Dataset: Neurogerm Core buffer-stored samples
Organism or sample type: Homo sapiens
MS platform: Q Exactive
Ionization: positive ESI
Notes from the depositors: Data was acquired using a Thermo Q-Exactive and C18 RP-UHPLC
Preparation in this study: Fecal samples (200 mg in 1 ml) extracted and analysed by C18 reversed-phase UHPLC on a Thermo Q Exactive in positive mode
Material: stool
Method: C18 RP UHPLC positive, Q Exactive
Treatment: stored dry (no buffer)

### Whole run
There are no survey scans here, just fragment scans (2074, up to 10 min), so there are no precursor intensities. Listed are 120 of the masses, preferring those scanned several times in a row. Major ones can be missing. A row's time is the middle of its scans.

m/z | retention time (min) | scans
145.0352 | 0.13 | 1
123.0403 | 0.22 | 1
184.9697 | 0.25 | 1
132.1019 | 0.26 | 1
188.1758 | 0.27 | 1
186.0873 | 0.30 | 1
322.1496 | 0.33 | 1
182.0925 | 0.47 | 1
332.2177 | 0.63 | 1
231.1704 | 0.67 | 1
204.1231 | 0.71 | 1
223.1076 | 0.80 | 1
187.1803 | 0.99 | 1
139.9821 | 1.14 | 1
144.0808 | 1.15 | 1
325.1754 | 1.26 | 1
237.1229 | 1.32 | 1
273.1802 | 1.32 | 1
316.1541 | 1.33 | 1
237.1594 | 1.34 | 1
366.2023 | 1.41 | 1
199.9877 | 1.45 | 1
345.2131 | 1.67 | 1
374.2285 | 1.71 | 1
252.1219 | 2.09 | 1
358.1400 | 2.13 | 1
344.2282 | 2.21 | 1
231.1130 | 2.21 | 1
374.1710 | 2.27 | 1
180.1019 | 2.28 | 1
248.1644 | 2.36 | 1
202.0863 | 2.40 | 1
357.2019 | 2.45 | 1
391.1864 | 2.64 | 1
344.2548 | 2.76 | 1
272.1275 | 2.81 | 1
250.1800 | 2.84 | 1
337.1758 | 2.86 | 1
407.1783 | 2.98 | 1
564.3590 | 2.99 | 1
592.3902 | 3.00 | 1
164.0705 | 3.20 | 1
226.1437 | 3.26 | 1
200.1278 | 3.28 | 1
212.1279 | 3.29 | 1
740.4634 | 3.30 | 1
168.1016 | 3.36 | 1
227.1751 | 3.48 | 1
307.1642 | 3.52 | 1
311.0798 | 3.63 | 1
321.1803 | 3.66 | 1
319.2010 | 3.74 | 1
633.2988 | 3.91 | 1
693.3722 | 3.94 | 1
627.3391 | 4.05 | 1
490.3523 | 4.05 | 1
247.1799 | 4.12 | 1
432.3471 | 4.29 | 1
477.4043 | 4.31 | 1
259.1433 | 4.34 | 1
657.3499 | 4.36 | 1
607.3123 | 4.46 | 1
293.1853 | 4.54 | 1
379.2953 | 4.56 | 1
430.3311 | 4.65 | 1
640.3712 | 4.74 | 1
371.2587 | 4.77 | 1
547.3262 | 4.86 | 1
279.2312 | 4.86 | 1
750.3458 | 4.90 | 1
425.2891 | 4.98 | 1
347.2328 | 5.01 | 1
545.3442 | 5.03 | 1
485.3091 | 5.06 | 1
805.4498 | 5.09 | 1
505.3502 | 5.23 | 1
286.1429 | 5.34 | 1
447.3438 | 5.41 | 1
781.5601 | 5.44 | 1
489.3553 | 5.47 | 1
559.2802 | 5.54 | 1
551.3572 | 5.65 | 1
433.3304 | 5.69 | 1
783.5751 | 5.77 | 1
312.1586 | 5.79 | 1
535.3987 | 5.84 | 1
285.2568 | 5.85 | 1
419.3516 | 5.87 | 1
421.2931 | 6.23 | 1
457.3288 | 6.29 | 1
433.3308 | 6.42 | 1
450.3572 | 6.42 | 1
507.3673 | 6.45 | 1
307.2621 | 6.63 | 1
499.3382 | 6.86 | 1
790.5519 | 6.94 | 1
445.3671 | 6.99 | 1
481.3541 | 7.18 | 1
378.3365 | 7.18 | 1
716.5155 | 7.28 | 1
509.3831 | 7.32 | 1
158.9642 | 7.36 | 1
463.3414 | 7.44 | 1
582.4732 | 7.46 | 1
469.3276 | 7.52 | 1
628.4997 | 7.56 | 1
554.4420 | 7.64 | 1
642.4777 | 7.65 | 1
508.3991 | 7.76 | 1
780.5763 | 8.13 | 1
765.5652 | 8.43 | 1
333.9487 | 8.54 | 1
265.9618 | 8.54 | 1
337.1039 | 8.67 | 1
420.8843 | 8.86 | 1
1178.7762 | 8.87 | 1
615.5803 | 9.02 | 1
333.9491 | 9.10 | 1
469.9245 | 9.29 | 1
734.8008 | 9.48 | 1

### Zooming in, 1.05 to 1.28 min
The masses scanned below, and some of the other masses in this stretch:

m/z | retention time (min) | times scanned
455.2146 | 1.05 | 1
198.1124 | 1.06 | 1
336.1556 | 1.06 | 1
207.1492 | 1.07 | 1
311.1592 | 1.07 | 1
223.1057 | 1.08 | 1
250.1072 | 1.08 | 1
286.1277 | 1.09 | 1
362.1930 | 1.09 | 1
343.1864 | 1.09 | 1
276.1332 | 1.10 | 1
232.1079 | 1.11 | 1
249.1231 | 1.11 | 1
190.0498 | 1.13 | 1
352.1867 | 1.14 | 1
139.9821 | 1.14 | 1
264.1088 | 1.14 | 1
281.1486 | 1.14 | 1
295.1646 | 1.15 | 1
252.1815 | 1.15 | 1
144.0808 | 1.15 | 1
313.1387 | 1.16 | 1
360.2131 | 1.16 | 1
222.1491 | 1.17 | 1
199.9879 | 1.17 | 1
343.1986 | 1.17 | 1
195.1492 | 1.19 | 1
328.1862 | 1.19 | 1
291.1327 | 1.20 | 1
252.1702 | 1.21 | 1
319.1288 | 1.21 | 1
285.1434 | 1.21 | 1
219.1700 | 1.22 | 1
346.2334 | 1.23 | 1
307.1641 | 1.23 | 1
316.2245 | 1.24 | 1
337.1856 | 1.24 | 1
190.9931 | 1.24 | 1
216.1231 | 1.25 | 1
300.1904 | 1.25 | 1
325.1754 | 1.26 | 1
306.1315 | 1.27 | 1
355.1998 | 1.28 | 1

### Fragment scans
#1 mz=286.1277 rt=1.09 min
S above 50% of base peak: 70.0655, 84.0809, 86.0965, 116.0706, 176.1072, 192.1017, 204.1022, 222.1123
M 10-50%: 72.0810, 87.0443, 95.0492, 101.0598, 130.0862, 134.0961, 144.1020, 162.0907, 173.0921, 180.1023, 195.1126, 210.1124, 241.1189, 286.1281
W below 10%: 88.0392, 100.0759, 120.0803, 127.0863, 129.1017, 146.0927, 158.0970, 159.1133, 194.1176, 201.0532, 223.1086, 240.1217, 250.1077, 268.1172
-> Ion C13H20NO6+, likely [M+H]+ of C13H19NO6; structure open. Estimated probability 0.86.
Peak formulas, by exact mass: m/z 286.1281 precursor; m/z 268.1172 C13H18NO5+ (loss of H2O); m/z 250.1077 C13H16NO4+ (loss of 2 H2O); m/z 222.1123 C12H16NO3+ (loss of CH2O2 + H2O); m/z 210.1124 C11H16NO3+ (loss of C2H4O3); m/z 204.1022 C12H14NO2+; m/z 194.1176 C11H16NO2+ (loss of C2H4O4); m/z 192.1017 C11H14NO2+ (loss of C2H6O4); m/z 180.1023 C10H14NO2+; m/z 176.1072 C11H14NO+; m/z 162.0907 C10H12NO+; m/z 158.0970 C11H12N+; m/z 144.1020 C7H14NO2+; m/z 134.0961 C9H12N+; m/z 130.0862 C6H12NO2+; m/z 120.0803 C8H10N+; m/z 116.0706 C5H10NO2+; m/z 101.0598 C5H9O2+; m/z 100.0759 C5H10NO+; m/z 95.0492 C6H7O+; m/z 88.0392 C3H6NO2+; m/z 87.0443 C4H7O2+; m/z 86.0965 C5H12N+; m/z 84.0809 C5H10N+; m/z 72.0810 C4H10N+; m/z 70.0655 C4H8N+

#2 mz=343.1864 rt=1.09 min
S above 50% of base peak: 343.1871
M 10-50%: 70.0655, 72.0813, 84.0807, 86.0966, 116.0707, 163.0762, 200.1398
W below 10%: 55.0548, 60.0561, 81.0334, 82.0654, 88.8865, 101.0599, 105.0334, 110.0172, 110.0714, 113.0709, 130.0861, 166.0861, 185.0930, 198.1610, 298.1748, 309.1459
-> Composition C16H27N2O6+; not identified further. This ion alone may not settle the call. Estimated probability 0.96.
Peak formulas, by exact mass: m/z 343.1871 precursor; m/z 309.1459 C15H21N2O5+; m/z 185.0930 C8H13N2O3+; m/z 166.0861 C9H12NO2+; m/z 163.0762 C10H11O2+; m/z 130.0861 C6H12NO2+; m/z 116.0707 C5H10NO2+; m/z 113.0709 C5H9N2O+; m/z 105.0334 C7H5O+; m/z 101.0599 C5H9O2+; m/z 86.0966 C5H12N+; m/z 84.0807 C5H10N+; m/z 82.0654 C5H8N+; m/z 81.0334 C5H5O+; m/z 72.0813 C4H10N+; m/z 70.0655 C4H8N+; m/z 55.0548 C4H7+

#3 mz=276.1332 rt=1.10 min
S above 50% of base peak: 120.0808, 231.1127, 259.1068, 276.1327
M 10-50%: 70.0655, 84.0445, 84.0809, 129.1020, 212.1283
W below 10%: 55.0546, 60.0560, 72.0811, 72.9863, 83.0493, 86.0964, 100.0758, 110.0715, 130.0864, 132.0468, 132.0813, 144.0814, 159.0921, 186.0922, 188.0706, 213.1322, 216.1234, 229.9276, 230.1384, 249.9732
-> Composition C14H18N3O3+; not identified further. Estimated probability 1.00. Class: Carboxylic acids and derivatives.
Peak formulas, by exact mass: m/z 276.1327 precursor; m/z 259.1068 C14H15N2O3+ (loss of NH3); m/z 231.1127 C13H15N2O2+ (loss of CH3NO); m/z 188.0706 C11H10NO2+ (loss of C3H8N2O); m/z 186.0922 C12H12NO+ (loss of C2H6N2O2); m/z 159.0921 C10H11N2+; m/z 144.0814 C10H10N+; m/z 132.0813 C9H10N+; m/z 130.0864 C6H12NO2+; m/z 129.1020 C6H13N2O+; m/z 120.0808 C8H10N+; m/z 110.0715 C5H8N3+; m/z 100.0758 C5H10NO+; m/z 86.0964 C5H12N+; m/z 84.0809 C5H10N+; m/z 84.0445 C4H6NO+; m/z 83.0493 C5H7O+; m/z 72.0811 C4H10N+; m/z 70.0655 C4H8N+; m/z 55.0546 C4H7+

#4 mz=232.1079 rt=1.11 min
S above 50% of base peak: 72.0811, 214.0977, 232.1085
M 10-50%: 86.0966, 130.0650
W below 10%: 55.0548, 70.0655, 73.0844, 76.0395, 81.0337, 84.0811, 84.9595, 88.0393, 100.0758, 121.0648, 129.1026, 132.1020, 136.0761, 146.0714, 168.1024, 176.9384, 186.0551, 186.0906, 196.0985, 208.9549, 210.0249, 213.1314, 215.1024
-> Best ion formula, uncertain: C12H14N3O2+. Estimated probability 0.84.
Peak formulas, by exact mass: m/z 232.1085 precursor; m/z 214.0977 C12H12N3O+ (loss of H2O); m/z 186.0551 C11H8NO2+ (loss of CH6N2); m/z 146.0714 C8H8N3+ (loss of C4H6O2); m/z 130.0650 C9H8N+; m/z 84.0811 C5H10N+; m/z 81.0337 C5H5O+; m/z 72.0811 C4H10N+; m/z 55.0548 C4H7+

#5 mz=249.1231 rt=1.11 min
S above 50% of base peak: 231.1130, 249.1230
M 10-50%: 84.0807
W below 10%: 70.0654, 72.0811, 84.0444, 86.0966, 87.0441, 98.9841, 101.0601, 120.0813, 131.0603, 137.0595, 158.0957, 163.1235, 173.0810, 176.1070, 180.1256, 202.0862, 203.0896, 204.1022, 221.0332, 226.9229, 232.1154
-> Ion C13H17N2O3+, likely [M+H]+ of C13H16N2O3; structure open. Estimated probability 0.79.
Candidates for C13H16N2O3 [M+H]+, with the chance of each: 3-methyl-2-(3-pyridin-3-ylprop-2-enoylamino)butanoic acid, CC(C)C(NC(=O)C=Cc1cccnc1)C(=O)O, p=0.16; Cc1ccc2c(c1O)NC(O)C1CCCN1C2=O, p=0.03; something else, p=0.81
Peak formulas, by exact mass: m/z 249.1230 precursor; m/z 231.1130 C13H15N2O2+ (loss of H2O); m/z 202.0862 C12H12NO2+ (loss of CH5NO); m/z 176.1070 C11H14NO+ (loss of C2H3NO2); m/z 137.0595 C8H9O2+; m/z 131.0603 C8H7N2+; m/z 101.0601 C5H9O2+; m/z 86.0966 C5H12N+; m/z 84.0807 C5H10N+; m/z 70.0654 C4H8N+

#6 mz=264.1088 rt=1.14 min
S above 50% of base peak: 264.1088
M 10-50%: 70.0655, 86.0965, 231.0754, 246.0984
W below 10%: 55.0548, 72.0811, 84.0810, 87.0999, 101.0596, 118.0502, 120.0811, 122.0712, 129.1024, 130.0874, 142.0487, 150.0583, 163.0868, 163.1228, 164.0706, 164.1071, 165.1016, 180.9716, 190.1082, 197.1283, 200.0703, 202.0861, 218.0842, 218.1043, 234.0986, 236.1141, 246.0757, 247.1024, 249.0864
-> Formula C11H13N5O3 ([M+H]+), rings plus double bonds: 8. No structure assigned.
Peak formulas, by exact mass: m/z 264.1088 precursor; m/z 249.0864 C10H11N5O3+•; m/z 246.0984 C11H12N5O2+ (loss of H2O); m/z 234.0986 C10H12N5O2+ (loss of CH2O); m/z 231.0754 C10H9N5O2+•; m/z 218.1043 C10H12N5O+ (loss of CH2O2); m/z 164.0706 C9H10NO2+; m/z 122.0712 C6H8N3+; m/z 118.0502 C4H8NO3+; m/z 101.0596 C5H9O2+; m/z 84.0810 C5H10N+; m/z 72.0811 C4H10N+; m/z 70.0655 C4H8N+; m/z 55.0548 C4H7+

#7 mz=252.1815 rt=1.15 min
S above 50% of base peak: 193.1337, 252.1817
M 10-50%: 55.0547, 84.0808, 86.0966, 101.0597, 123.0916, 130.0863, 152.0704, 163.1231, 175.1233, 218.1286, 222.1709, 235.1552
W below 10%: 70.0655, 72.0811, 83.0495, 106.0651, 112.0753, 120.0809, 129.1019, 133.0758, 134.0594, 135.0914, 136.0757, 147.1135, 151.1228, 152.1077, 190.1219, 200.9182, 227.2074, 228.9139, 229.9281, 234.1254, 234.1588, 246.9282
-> Best ion formula, uncertain: C12H22N5O+. Estimated probability 0.65.
Candidates for C12H21N5O [M+H]+, with the chance of each: Arglecin, CC(C)Cc1ncc(CCCNC(=N)N)[nH]c1=O, p=0.35; CC(C)C1C(=O)C(CCCNC(=N)N)=NC=C1N, p=0.19; something else, p=0.46
Peak formulas, by exact mass: m/z 252.1817 precursor; m/z 235.1552 C12H19N4O+ (loss of NH3); m/z 222.1709 C11H20N5+ (loss of CH2O); m/z 193.1337 C11H17N2O+ (loss of CH5N3); m/z 175.1233 C11H15N2+ (loss of CH7N3O); m/z 163.1231 C10H15N2+ (loss of C2H7N3O); m/z 152.1077 C9H14NO+; m/z 151.1228 C9H15N2+; m/z 136.0757 C8H10NO+; m/z 135.0914 C8H11N2+; m/z 134.0594 C8H8NO+; m/z 129.1019 C6H13N2O+; m/z 123.0916 C7H11N2+; m/z 120.0809 C8H10N+; m/z 112.0753 C6H10NO+; m/z 106.0651 C7H8N+; m/z 86.0966 C5H12N+; m/z 84.0808 C5H10N+; m/z 83.0495 C5H7O+; m/z 72.0811 C4H10N+; m/z 70.0655 C4H8N+; m/z 55.0547 C4H7+

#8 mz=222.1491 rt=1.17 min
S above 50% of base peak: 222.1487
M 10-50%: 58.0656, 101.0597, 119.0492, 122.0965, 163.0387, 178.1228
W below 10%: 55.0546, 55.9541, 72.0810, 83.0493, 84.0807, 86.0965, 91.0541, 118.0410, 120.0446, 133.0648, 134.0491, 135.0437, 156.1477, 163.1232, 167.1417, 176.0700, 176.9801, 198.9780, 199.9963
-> Composition C13H20NO2+; not identified further. Estimated probability 0.95.
Peak formulas, by exact mass: m/z 222.1487 precursor; m/z 178.1228 C11H16NO+ (loss of C2H4O); m/z 135.0437 C8H7O2+ (loss of C5H13N); m/z 133.0648 C9H9O+ (loss of C4H11NO); m/z 122.0965 C8H12N+; m/z 119.0492 C8H7O+; m/z 101.0597 C5H9O2+; m/z 91.0541 C7H7+; m/z 86.0965 C5H12N+; m/z 84.0807 C5H10N+; m/z 58.0656 C3H8N+; m/z 55.0546 C4H7+

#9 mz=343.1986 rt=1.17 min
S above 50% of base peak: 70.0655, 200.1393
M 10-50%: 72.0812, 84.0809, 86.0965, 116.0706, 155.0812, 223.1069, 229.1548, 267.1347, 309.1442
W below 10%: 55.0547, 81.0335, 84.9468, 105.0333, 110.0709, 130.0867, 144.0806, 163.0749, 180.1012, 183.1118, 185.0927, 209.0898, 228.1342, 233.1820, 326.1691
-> Ion C15H27N4O5+, likely [M+H]+ of C15H26N4O5; structure open. Estimated probability 0.96. Class: Carboxylic acids and derivatives.
Candidates for C15H26N4O5 [M+H]+, with the chance of each: Asn-Ile-Pro, CCC(C)C(NC(=O)C(N)CC(N)=O)C(=O)N1CCCC1C(=O)O, p=0.11; Asn-Leu-Pro, CC(C)CC(NC(=O)C(N)CC(N)=O)C(=O)N1CCCC1C(=O)O, p=0.06; something else, p=0.83
Peak formulas, by exact mass: m/z 267.1347 C13H19N2O4+ (loss of C2H8N2O); m/z 229.1548 C11H21N2O3+; m/z 228.1342 C10H18N3O3+; m/z 223.1069 C11H15N2O3+; m/z 200.1393 C9H18N3O2+; m/z 185.0927 C8H13N2O3+; m/z 180.1012 C10H14NO2+; m/z 163.0749 C10H11O2+; m/z 155.0812 C7H11N2O2+; m/z 144.0806 C10H10N+; m/z 130.0867 C6H12NO2+; m/z 116.0706 C5H10NO2+; m/z 110.0709 C5H8N3+; m/z 105.0333 C7H5O+; m/z 86.0965 C5H12N+; m/z 84.0809 C5H10N+; m/z 81.0335 C5H5O+; m/z 72.0812 C4H10N+; m/z 70.0655 C4H8N+; m/z 55.0547 C4H7+

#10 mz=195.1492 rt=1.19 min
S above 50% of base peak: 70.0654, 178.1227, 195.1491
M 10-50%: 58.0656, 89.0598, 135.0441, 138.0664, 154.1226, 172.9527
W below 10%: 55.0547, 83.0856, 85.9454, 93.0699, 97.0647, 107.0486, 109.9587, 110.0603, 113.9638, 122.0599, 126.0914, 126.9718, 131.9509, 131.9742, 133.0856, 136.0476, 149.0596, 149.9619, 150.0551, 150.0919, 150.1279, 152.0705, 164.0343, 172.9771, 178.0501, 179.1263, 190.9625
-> Composition C11H19N2O+; not identified further. Estimated probability 0.99.
Peak formulas, by exact mass: m/z 195.1491 precursor; m/z 178.1227 C11H16NO+ (loss of NH3); m/z 154.1226 C9H16NO+ (loss of C2H3N); m/z 150.1279 C10H16N+ (loss of CH3NO); m/z 126.0914 C7H12NO+ (loss of C4H7N); m/z 122.0599 C7H8NO+ (loss of C4H11N); m/z 97.0647 C6H9O+ (loss of C5H10N2); m/z 93.0699 C7H9+; m/z 83.0856 C6H11+; m/z 70.0654 C4H8N+; m/z 58.0656 C3H8N+

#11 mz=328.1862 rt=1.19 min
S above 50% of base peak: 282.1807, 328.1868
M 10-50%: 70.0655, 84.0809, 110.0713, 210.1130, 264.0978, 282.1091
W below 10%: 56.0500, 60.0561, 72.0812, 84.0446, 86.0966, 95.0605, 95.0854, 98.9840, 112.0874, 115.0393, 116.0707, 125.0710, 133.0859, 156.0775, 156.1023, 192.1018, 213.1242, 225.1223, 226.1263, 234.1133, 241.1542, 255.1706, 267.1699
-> Ion C15H26N3O5+, likely [M+H]+ of C15H25N3O5; structure open. Estimated probability 0.85. Class: Carboxylic acids and derivatives.
Candidates for C15H25N3O5 [M+H]+, with the chance of each: O=C(CCCCCCC(O)CO)NC(Cc1cnc[nH]1)C(=O)O (in silico), p=0.11; something else, p=0.89
Peak formulas, by exact mass: m/z 328.1868 precursor; m/z 282.1807 C14H24N3O3+ (loss of CH2O2); m/z 267.1699 C14H23N2O3+ (loss of CH3NO2); m/z 255.1706 C13H23N2O3+ (loss of C2H3NO2); m/z 241.1542 C12H21N2O3+ (loss of C3H5NO2); m/z 234.1133 C13H16NO3+; m/z 225.1223 C11H17N2O3+; m/z 213.1242 C10H17N2O3+; m/z 210.1130 C11H16NO3+; m/z 192.1018 C11H14NO2+; m/z 156.1023 C8H14NO2+; m/z 156.0775 C6H10N3O2+; m/z 125.0710 C6H9N2O+; m/z 116.0707 C5H10NO2+; m/z 115.0393 C5H7O3+; m/z 112.0874 C5H10N3+; m/z 110.0713 C5H8N3+; m/z 95.0605 C5H7N2+; m/z 86.0966 C5H12N+; m/z 84.0809 C5H10N+; m/z 84.0446 C4H6NO+; m/z 72.0812 C4H10N+; m/z 70.0655 C4H8N+; m/z 56.0500 C3H6N+

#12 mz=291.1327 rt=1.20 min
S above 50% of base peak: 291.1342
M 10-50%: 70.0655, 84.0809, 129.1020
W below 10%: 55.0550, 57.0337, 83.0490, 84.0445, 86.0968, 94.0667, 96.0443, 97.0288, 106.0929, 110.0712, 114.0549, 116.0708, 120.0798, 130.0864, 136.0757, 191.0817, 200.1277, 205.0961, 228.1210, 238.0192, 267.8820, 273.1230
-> Losses from the precursor: H2O to 273.1230. Formula candidates: C15H19N2O4+, score 0.58. The first would be C15H18N2O4 as [M+H]+. If C15H19N2O4+: peaks explained: 273.1230 C15H17N2O3+, 205.0961 C11H13N2O2+, 191.0817 C10H11N2O2+, 136.0757 C8H10NO+, 130.0864 C6H12NO2+, 129.1020 C6H13N2O+, 120.0798 C8H10N+, 116.0708 C5H10NO2+, 114.0549 C5H8NO2+, 97.0288 C5H5O2+, 96.0443 C5H6NO+, 86.0968 C5H12N+, 84.0809 C5H10N+, 84.0445 C4H6NO+, 83.0490 C5H7O+, 70.0655 C4H8N+, 57.0337 C3H5O+, 55.0550 C4H7+.

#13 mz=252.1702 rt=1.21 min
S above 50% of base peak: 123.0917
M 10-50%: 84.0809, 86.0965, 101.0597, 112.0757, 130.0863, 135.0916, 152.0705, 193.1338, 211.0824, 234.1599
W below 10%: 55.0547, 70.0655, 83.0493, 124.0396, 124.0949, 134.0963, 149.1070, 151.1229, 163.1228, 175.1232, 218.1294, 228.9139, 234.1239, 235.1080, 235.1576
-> Composition C13H22N3O2+; not identified further. Estimated probability 0.90.
Peak formulas, by exact mass: m/z 234.1599 C13H20N3O+ (loss of H2O); m/z 218.1294 C12H16N3O+; m/z 193.1338 C11H17N2O+ (loss of C2H5NO); m/z 152.0705 C8H10NO2+; m/z 151.1229 C9H15N2+; m/z 135.0916 C8H11N2+; m/z 130.0863 C6H12NO2+; m/z 123.0917 C7H11N2+; m/z 112.0757 C6H10NO+; m/z 101.0597 C5H9O2+; m/z 86.0965 C5H12N+; m/z 84.0809 C5H10N+; m/z 83.0493 C5H7O+; m/z 55.0547 C4H7+

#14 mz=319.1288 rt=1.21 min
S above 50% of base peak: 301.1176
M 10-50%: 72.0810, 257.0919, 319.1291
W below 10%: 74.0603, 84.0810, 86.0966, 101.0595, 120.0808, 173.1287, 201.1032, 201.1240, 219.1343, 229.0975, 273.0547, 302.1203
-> Best ion formula, uncertain: C16H19N2O5+. This scan alone may not settle the call. Estimated probability 0.79.
Candidates for C16H18N2O5 [M+H]+, with the chance of each: OCc1cc2c([nH]c3ccccc32)c(C(O)C(O)C(O)CO)n1, p=0.07; 1-(1H-perimidin-2-yl)pentane-1,2,3,4,5-pentol, OCC(O)C(O)C(O)C(O)C1=Nc2cccc3cccc(c23)N1, p=0.03; something else, p=0.90
Peak formulas, by exact mass: m/z 319.1291 precursor; m/z 301.1176 C16H17N2O4+ (loss of H2O); m/z 257.0919 C14H13N2O3+ (loss of C2H6O2); m/z 229.0975 C13H13N2O2+ (loss of C3H6O3); m/z 201.1032 C12H13N2O+; m/z 86.0966 C5H12N+; m/z 84.0810 C5H10N+; m/z 74.0603 C3H8NO+; m/z 72.0810 C4H10N+

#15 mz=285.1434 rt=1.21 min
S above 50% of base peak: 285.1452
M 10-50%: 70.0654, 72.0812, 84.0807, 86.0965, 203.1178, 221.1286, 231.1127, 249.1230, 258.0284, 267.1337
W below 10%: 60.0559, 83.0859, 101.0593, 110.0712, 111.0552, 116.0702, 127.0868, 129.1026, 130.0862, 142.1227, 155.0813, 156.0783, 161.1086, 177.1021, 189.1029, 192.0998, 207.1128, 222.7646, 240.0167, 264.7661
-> Best ion formula, uncertain: C13H21N2O5+. Estimated probability 0.82.
Peak formulas, by exact mass: m/z 285.1452 precursor; m/z 267.1337 C13H19N2O4+ (loss of H2O); m/z 249.1230 C13H17N2O3+ (loss of 2 H2O); m/z 231.1127 C13H15N2O2+ (loss of 3 H2O); m/z 221.1286 C12H17N2O2+ (loss of CH2O2 + H2O); m/z 207.1128 C11H15N2O2+ (loss of C2H6O3); m/z 203.1178 C12H15N2O+; m/z 189.1029 C11H13N2O+; m/z 177.1021 C10H13N2O+; m/z 155.0813 C7H11N2O2+; m/z 142.1227 C8H16NO+; m/z 130.0862 C6H12NO2+; m/z 129.1026 C6H13N2O+; m/z 127.0868 C6H11N2O+; m/z 116.0702 C5H10NO2+; m/z 111.0552 C5H7N2O+; m/z 101.0593 C5H9O2+; m/z 86.0965 C5H12N+; m/z 84.0807 C5H10N+; m/z 83.0859 C6H11+; m/z 72.0812 C4H10N+; m/z 70.0654 C4H8N+

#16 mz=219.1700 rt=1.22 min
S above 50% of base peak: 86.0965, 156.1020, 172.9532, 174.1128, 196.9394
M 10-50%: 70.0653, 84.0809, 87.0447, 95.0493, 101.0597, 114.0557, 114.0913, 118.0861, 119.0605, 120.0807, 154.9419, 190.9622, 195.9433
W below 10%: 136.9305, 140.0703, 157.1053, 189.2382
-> Best ion formula, uncertain: C10H23N2O3+. This ion alone may not settle the call. Estimated probability 0.63.
Peak formulas, by exact mass: m/z 174.1128 C8H16NO3+ (loss of C2H7N); m/z 156.1020 C8H14NO2+; m/z 120.0807 C8H10N+; m/z 118.0861 C5H12NO2+; m/z 114.0913 C6H12NO+; m/z 114.0557 C5H8NO2+; m/z 101.0597 C5H9O2+; m/z 95.0493 C6H7O+; m/z 87.0447 C4H7O2+; m/z 86.0965 C5H12N+; m/z 84.0809 C5H10N+; m/z 70.0653 C4H8N+

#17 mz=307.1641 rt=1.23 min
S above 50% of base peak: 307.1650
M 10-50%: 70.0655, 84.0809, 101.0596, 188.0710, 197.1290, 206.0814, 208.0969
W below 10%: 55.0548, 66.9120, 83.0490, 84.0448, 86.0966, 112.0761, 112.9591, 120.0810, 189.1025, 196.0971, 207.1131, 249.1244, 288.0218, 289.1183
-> By mass alone: 120.0810 C8H10N+, 112.0761 C6H10NO+, 86.0966 C5H12N+, 84.0809 C5H10N+, 84.0448 C4H6NO+, 70.0655 C4H8N+, 55.0548 C4H7+. Formula candidates: C16H23N2O4+, score 0.26.

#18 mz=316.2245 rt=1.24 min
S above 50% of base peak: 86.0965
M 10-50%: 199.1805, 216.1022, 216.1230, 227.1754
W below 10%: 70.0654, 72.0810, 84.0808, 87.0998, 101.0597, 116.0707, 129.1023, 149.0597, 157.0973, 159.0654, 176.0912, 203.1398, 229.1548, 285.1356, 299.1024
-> Ion C15H30N3O4+, likely [M+H]+ of C15H29N3O4; structure open. Estimated probability 0.95. Class: Polypeptides.
Candidates for C15H29N3O4 [M+H]+, with the chance of each: Ile-Ile-Ala, CCC(C)C(N)C(=O)NC(C(=O)NC(C)C(=O)O)C(C)CC, p=0.07; Leu-Leu-Ala, CC(C)CC(N)C(=O)NC(CC(C)C)C(=O)NC(C)C(=O)O, p=0.06; Ile-Leu-Ala, CCC(C)C(N)C(=O)NC(CC(C)C)C(=O)NC(C)C(=O)O, p=0.06; Leu-Ile-Ala, CCC(C)C(NC(=O)C(N)CC(C)C)C(=O)NC(C)C(=O)O, p=0.05; something else, p=0.76
Peak formulas, by exact mass: m/z 227.1754 C12H23N2O2+ (loss of C3H7NO2); m/z 216.1230 C10H18NO4+; m/z 203.1398 C9H19N2O3+; m/z 199.1805 C11H23N2O+; m/z 157.0973 C7H13N2O2+; m/z 149.0597 C9H9O2+; m/z 116.0707 C5H10NO2+; m/z 101.0597 C5H9O2+; m/z 86.0965 C5H12N+; m/z 84.0808 C5H10N+; m/z 72.0810 C4H10N+; m/z 70.0654 C4H8N+

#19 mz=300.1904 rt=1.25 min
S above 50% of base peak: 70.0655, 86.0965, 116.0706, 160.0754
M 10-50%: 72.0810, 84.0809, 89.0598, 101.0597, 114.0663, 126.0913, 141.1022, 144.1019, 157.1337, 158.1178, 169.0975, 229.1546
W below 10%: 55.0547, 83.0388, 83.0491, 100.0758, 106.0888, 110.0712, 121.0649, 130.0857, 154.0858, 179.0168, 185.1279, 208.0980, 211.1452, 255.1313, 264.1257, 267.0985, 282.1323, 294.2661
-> Ion C14H26N3O4+, likely [M+H]+ of C14H25N3O4; structure open. Estimated probability 0.94. Class: Carboxylic acids and derivatives.
Candidates for C14H25N3O4 [M+H]+, with the chance of each: Ala-Ile-Pro, CCC(C)C(NC(=O)C(C)N)C(=O)N1CCCC1C(=O)O, p=0.50; Ala-Leu-Pro, CC(C)CC(NC(=O)C(C)N)C(=O)N1CCCC1C(=O)O, p=0.04; Leu-Ala-Pro, CC(C)CC(N)C(=O)NC(C)C(=O)N1CCCC1C(=O)O, p=0.03; something else, p=0.43
Peak formulas, by exact mass: m/z 229.1546 C11H21N2O3+ (loss of C3H5NO); m/z 211.1452 C11H19N2O2+ (loss of C3H7NO2); m/z 185.1279 C9H17N2O2+; m/z 169.0975 C8H13N2O2+; m/z 160.0754 C10H10NO+; m/z 158.1178 C8H16NO2+; m/z 157.1337 C8H17N2O+; m/z 154.0858 C8H12NO2+; m/z 144.1019 C7H14NO2+; m/z 141.1022 C7H13N2O+; m/z 130.0857 C6H12NO2+; m/z 126.0913 C7H12NO+; m/z 121.0649 C8H9O+; m/z 116.0706 C5H10NO2+; m/z 114.0663 C4H8N3O+; m/z 110.0712 C5H8N3+; m/z 101.0597 C5H9O2+; m/z 100.0758 C5H10NO+; m/z 86.0965 C5H12N+; m/z 84.0809 C5H10N+; m/z 83.0491 C5H7O+; m/z 72.0810 C4H10N+; m/z 70.0655 C4H8N+; m/z 55.0547 C4H7+

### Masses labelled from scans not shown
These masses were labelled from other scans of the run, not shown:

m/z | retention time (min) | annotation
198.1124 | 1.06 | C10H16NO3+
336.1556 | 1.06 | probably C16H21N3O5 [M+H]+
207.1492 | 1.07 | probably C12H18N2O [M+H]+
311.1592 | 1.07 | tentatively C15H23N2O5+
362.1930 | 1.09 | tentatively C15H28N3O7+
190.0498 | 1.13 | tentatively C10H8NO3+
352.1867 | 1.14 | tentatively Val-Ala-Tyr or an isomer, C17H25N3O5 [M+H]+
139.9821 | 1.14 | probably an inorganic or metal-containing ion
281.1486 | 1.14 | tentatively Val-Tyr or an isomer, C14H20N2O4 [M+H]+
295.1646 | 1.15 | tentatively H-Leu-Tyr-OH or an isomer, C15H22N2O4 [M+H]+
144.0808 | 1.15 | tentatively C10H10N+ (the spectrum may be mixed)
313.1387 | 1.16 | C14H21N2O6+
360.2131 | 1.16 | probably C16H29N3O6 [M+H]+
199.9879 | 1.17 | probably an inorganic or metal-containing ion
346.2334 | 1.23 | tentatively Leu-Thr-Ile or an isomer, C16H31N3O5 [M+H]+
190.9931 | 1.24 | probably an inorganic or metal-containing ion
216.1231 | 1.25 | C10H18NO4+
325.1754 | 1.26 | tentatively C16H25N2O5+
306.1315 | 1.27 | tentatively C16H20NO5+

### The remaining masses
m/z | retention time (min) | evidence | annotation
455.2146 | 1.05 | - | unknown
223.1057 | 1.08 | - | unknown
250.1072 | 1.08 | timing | probably [M+H-2H2O]+ of the molecule that gives 286.1277 (C13H19NO6)
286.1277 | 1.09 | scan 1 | probably C13H19NO6 [M+H]+
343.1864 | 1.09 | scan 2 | probably C16H27N2O6+
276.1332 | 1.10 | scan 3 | C14H18N3O3+
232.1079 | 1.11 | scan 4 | tentatively C12H14N3O2+
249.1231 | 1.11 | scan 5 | probably C13H16N2O3 [M+H]+
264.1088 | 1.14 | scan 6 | probably C11H13N5O3 [M+H]+
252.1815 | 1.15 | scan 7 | tentatively C12H22N5O+
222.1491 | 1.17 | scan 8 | C13H20NO2+
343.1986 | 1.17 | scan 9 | probably C15H26N4O5 [M+H]+
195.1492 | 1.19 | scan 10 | C11H19N2O+
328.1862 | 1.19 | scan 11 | probably C15H25N3O5 [M+H]+
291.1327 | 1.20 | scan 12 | unknown
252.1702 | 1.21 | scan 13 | C13H22N3O2+
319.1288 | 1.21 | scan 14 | tentatively C16H19N2O5+
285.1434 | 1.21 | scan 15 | tentatively C13H21N2O5+
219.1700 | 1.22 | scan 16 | tentatively C10H23N2O3+
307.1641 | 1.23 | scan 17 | unknown
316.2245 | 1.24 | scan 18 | probably C15H29N3O4 [M+H]+
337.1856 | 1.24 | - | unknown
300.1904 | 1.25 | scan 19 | probably C14H25N3O4 [M+H]+
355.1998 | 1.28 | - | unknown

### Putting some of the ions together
- At 1.09 min, 2 masses probably come from one molecule, C13H19NO6: 286.1277 [M+H]+ and 250.1072 [M+H-2H2O]+.